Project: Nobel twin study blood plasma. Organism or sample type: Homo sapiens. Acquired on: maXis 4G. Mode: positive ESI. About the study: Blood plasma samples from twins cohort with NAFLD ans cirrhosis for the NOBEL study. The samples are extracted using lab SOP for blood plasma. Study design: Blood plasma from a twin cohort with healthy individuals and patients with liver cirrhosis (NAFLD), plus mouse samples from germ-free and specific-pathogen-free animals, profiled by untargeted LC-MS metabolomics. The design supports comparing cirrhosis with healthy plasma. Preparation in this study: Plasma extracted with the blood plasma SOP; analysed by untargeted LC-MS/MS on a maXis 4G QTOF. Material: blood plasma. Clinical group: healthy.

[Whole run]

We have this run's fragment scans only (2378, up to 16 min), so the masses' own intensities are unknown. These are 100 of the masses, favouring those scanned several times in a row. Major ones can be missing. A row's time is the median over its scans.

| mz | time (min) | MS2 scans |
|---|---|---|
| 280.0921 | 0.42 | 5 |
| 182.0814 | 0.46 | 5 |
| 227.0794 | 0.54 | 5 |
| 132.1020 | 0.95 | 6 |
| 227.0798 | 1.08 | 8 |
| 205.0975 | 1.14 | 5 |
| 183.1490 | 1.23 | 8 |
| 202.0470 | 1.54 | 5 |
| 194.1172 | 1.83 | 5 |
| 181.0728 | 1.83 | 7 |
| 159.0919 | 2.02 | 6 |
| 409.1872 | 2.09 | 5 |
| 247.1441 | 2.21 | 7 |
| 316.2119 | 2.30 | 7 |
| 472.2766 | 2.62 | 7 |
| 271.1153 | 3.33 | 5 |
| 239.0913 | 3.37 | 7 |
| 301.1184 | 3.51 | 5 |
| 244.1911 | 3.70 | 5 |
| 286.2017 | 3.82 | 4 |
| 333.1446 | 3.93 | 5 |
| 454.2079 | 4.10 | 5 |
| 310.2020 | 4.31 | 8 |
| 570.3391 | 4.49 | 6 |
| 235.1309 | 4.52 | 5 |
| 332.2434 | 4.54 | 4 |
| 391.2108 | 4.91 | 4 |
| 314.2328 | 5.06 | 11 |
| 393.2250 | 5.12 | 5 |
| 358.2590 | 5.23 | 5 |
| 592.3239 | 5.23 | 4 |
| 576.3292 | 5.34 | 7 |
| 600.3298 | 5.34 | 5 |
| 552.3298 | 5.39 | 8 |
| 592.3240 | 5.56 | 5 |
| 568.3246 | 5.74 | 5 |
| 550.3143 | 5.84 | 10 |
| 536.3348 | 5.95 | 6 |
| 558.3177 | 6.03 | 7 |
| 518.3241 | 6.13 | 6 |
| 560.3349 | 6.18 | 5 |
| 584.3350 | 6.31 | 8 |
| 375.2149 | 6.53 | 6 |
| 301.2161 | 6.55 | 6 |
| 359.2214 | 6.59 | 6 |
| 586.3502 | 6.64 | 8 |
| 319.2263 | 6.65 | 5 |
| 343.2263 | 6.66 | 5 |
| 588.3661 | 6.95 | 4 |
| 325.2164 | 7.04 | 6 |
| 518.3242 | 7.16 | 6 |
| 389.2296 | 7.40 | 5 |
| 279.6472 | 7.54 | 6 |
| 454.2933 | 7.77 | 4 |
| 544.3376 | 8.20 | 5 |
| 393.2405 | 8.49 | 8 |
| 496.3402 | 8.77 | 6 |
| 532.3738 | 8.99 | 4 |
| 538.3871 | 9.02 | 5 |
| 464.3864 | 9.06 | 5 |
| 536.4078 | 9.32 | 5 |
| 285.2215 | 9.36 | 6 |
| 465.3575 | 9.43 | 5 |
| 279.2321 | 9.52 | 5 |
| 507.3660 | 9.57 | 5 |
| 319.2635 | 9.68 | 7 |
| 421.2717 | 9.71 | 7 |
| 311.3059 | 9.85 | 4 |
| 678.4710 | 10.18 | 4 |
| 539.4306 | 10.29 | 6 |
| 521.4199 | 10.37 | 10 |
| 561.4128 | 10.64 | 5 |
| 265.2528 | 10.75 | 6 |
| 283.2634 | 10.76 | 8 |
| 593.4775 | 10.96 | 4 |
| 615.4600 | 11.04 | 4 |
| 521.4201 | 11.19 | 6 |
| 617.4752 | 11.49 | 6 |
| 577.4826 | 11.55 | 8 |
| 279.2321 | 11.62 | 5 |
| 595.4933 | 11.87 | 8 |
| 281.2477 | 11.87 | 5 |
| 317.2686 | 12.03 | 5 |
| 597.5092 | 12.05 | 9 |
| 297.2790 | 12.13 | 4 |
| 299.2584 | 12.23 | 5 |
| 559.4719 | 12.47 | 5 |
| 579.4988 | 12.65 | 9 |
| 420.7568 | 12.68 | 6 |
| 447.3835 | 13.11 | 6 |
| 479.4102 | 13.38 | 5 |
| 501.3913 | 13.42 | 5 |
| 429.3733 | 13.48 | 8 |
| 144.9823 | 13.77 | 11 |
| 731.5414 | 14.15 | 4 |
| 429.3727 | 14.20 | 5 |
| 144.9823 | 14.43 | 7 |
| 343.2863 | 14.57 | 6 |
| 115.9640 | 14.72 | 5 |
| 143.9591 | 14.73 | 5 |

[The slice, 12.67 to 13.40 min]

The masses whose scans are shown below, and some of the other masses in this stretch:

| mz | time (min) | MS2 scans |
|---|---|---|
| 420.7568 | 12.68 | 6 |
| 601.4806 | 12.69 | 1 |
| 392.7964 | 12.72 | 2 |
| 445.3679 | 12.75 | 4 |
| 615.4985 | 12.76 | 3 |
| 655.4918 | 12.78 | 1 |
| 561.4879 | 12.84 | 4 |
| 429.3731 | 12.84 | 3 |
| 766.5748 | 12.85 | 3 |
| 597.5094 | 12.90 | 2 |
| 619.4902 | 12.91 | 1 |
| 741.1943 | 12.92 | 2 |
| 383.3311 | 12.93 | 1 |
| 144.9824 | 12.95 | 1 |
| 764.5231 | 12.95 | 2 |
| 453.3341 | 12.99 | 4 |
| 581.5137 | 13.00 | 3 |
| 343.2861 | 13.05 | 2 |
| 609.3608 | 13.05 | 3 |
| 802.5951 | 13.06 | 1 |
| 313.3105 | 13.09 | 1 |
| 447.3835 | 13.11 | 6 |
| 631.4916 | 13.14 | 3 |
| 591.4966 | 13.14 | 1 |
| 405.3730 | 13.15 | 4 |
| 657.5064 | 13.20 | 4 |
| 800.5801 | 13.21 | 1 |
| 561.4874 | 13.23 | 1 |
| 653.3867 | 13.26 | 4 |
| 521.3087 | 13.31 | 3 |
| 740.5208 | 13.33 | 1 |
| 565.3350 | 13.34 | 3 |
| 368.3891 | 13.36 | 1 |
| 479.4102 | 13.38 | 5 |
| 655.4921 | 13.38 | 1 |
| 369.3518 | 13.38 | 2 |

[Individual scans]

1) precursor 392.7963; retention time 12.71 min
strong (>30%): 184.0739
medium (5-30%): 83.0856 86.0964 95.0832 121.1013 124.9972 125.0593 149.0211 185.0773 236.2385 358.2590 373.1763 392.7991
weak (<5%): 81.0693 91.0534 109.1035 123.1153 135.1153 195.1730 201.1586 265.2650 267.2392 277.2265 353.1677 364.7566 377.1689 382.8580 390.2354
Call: Small ions: 125.0593 C7H9O2+, 121.1013 C9H13+, 86.0964 C5H12N+, 83.0856 C6H11+.

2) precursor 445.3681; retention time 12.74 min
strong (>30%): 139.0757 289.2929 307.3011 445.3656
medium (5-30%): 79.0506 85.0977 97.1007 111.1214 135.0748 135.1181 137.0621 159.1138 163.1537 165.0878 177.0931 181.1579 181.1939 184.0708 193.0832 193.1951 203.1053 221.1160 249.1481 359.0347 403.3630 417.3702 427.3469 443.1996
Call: Ion formula probably C29H49O3+.

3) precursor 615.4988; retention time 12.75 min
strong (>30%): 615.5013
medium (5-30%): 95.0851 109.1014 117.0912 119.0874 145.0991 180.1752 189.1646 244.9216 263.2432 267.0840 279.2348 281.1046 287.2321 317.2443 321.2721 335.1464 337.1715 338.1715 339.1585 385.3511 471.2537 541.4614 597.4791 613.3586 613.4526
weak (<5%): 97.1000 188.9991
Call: Small ions: 117.0912 C6H13O2+, 109.1014 C8H13+, 95.0851 C7H11+.

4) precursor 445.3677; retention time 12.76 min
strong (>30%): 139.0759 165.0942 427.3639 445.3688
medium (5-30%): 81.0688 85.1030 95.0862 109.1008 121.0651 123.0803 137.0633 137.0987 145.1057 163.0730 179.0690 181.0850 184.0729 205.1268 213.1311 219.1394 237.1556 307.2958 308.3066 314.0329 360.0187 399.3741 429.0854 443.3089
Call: Small ions: 139.0759 C8H11O2+, 123.0803 C8H11O+, 121.0651 C8H9O+, 109.1008 C8H13+.

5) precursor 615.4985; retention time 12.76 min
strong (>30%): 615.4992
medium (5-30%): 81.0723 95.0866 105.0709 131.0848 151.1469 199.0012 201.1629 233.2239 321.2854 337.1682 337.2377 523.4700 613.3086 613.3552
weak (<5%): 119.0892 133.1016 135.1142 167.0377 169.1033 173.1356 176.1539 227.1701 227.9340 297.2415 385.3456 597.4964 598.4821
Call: Ion formula probably C39H67O5+.

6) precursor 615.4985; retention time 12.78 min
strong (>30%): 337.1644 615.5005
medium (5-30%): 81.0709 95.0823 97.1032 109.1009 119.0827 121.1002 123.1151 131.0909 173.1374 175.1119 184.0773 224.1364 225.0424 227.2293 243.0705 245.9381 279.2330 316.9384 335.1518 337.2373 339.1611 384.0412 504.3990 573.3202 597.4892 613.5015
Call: Ion formula probably C39H67O5+. Much of the strong signal is not assigned to this ion.

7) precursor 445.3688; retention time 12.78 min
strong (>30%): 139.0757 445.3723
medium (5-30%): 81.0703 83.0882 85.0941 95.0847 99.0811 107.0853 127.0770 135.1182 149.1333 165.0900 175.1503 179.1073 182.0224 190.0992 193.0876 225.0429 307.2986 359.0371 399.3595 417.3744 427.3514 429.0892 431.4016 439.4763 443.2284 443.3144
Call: Mass differences fit CO to 417.3744. Small ions: 139.0757 C8H11O2+, 107.0853 C8H11+, 81.0703 C6H9+.

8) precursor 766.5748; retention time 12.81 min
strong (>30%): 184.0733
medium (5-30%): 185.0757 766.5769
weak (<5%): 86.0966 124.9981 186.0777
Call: Lipid: PC O-36:5 (C44H80NO7P, [M+H]+). Only the total of carbons and double bonds is known.
Annotated peaks:
- 184.0733: C5H15NO4P+
- 766.5769: precursor

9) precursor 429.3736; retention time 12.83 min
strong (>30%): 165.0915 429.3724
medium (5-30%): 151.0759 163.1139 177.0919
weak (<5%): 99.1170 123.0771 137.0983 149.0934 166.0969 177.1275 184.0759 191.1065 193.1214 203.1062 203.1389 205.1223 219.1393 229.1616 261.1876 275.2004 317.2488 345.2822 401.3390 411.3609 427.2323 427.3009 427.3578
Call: Composition C29H49O2+; not identified further. Class: Prenol lipids.
Annotated peaks:
- 99.1170: C7H15+
- 151.0759: C9H11O2+
- 165.0915: C10H13O2+
- 177.0919: C11H13O2+
- 177.1275: C12H17O+
- 191.1065: C12H15O2+
- 203.1062: C13H15O2+
- 205.1223: C13H17O2+
- 275.2004: C18H27O2+
- 429.3724: precursor

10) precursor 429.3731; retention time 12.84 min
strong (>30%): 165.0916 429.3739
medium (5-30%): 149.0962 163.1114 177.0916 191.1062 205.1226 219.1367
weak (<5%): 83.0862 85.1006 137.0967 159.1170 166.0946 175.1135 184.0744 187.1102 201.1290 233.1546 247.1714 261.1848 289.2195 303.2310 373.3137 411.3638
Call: Composition C29H49O2+; not identified further.
Annotated peaks:
- 85.1006: C6H13+
- 137.0967: C9H13O+
- 149.0962: C10H13O+
- 163.1114: C11H15O+
- 165.0916: C10H13O2+
- 177.0916: C11H13O2+
- 191.1062: C12H15O2+
- 205.1226: C13H17O2+
- 233.1546: C15H21O2+
- 303.2310: C20H31O2+
- 429.3739: precursor

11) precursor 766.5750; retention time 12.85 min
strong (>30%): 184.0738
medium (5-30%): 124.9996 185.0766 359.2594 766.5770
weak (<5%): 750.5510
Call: ether phosphatidylcholine; PC O-36:5; C44H80NO7P; [M+H]+. Only the total of carbons and double bonds is known.
Annotated peaks:
- 124.9996: C2H6O4P+
- 184.0738: C5H15NO4P+
- 359.2594: C23H35O3+
- 766.5770: precursor

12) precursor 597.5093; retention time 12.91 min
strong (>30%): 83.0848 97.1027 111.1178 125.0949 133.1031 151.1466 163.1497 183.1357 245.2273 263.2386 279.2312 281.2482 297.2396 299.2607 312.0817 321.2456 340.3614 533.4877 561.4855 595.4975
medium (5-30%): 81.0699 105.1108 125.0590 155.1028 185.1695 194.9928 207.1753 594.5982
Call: Ion formula probably C36H69O6+.

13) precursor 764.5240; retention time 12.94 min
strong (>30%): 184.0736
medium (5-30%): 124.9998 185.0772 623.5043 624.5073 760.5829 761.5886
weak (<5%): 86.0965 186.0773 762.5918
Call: Composition C43H75NO8P+; not identified further.
Annotated peaks:
- 86.0965: C5H12N+
- 124.9998: C2H6O4P+
- 184.0736: C5H15NO4P+
- 623.5043: C41H67O4+

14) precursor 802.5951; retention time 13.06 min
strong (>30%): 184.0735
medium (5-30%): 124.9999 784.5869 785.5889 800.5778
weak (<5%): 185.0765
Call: Lipid PC 36:2;O (C44H84NO9P, [M+H]+); chains and positions are not fixed.
Annotated peaks:
- 124.9999: C2H6O4P+
- 184.0735: C5H15NO4P+
- 784.5869: C44H83NO8P+ (H2O lost)

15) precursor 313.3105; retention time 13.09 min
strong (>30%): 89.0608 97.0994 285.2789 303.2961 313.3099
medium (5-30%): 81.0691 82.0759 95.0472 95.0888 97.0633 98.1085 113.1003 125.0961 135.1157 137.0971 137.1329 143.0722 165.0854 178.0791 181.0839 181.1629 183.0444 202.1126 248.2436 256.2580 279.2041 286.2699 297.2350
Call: Ion formula probably C20H41O2+. Much of the strong signal is not assigned to this ion.

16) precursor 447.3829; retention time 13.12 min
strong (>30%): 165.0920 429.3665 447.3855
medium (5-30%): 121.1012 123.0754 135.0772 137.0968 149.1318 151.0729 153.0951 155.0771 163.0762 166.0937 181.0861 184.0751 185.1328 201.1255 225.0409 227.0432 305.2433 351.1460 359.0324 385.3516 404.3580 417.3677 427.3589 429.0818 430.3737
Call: Composition C29H51O3+; not identified further. Class: Prenol lipids.
Possible structures for C29H50O3 [M+H]+ (probability):
- Tocopherylquinone, CC1=C(C)C(=O)C(CCC(C)(O)CCCC(C)CCCC(C)CCCC(C)C)=C(C)C1=O (0.46)
- 13-hydroxy-alpha-tocopherol, Cc1c(C)c2c(c(C)c1O)CCC(C)(CCCC(C)CCCC(C)CCCC(C)CO)O2 (0.06)
- Cc1c(C)c2c(c(C)c1O)CCC(C)(CCCC(C)CC(O)CC(C)CCCC(C)C)O2 (0.04)
- Cc1c(C)c2c(c(C)c1O)CCC(C)(CCCC(C)CCCC(C)CCCC(C)(C)O)O2 (0.03)
- Cc1c(C)c2c(c(C)c1O)CCC(C)(CCCCCCCCCCCCCCCCO)O2 (0.03)
- other (0.38)
Annotated peaks:
- 121.1012: C9H13+
- 137.0968: C9H13O+
- 149.1318: C11H17+
- 163.0762: C10H11O2+
- 165.0920: C10H13O2+
- 181.0861: C10H13O3+
- 185.1328: C14H17+
- 447.3855: precursor

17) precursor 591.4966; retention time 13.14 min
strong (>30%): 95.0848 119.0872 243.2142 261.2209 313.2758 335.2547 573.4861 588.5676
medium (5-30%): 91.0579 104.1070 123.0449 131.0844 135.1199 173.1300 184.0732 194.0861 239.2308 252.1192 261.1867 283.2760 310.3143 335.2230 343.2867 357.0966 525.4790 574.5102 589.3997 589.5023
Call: Mass differences fit H2O to 573.4861. Small ions: 104.1070 C5H14NO+. Possible markers: 104.1070 (choline).

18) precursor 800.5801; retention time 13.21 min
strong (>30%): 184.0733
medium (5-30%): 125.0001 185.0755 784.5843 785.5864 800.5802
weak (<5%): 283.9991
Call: Ion formula probably C44H83NO9P+. Class: Glycerophospholipids.
Annotated peaks:
- 125.0001: C2H6O4P+
- 184.0733: C5H15NO4P+
- 800.5802: precursor

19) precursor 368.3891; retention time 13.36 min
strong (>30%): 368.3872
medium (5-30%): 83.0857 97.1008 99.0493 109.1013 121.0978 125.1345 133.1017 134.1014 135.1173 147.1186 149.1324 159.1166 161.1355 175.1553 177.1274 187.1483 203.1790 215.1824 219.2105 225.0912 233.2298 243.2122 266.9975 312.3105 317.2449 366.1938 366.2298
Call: Ion formula probably C24H50NO+. This spectrum alone may not be enough to confirm it.

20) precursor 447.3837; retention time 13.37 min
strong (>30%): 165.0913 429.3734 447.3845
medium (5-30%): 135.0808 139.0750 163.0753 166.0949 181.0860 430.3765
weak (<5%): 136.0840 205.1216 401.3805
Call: Composition C29H51O3+; not identified further. Class: Prenol lipids.
Annotated peaks:
- 135.0808: C9H11O+
- 139.0750: C8H11O2+
- 163.0753: C10H11O2+
- 165.0913: C10H13O2+
- 181.0860: C10H13O3+
- 205.1216: C13H17O2+
- 429.3734: C29H49O2+ (H2O lost)
- 447.3845: precursor

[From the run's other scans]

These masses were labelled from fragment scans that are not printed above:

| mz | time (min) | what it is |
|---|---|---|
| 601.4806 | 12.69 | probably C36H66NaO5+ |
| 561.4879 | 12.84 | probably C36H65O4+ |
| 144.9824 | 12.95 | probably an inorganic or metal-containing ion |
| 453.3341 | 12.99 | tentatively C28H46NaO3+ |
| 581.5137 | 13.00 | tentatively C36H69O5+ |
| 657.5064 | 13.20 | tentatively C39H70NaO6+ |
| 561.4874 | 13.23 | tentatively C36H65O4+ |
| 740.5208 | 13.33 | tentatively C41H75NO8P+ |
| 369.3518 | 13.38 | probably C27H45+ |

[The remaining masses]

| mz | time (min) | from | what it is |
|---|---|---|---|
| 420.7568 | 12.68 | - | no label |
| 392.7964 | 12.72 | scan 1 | no label |
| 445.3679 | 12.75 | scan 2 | tentatively C29H49O3+ |
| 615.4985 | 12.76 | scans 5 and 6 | tentatively C39H67O5+ |
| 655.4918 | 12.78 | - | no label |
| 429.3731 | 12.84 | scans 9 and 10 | C29H49O2+ |
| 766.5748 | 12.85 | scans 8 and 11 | PC O-36:5, C44H80NO7P [M+H]+ |
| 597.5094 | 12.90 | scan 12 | tentatively C36H69O6+ |
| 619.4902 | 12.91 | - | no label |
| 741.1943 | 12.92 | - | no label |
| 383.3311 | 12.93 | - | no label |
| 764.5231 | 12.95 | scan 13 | C43H75NO8P+ |
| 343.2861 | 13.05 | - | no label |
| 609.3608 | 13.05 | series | probably a PEG-type polymer or detergent, one of a series with steps of C2H4O |
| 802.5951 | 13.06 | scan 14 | PC 36:2;O, C44H84NO9P [M+H]+ |
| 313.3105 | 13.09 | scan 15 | tentatively C20H41O2+ (the spectrum may be mixed) |
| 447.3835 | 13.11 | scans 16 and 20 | C29H51O3+ |
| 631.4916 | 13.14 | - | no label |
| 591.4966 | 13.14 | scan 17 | no label |
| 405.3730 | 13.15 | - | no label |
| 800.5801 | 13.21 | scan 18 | tentatively C44H83NO9P+ |
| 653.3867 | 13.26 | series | probably a PEG-type polymer or detergent, one of a series with steps of C2H4O |
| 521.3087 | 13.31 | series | probably a PEG-type polymer or detergent, one of a series with steps of C2H4O |
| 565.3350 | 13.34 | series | probably a PEG-type polymer or detergent, one of a series with steps of C2H4O |
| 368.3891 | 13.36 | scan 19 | tentatively C24H50NO+ |
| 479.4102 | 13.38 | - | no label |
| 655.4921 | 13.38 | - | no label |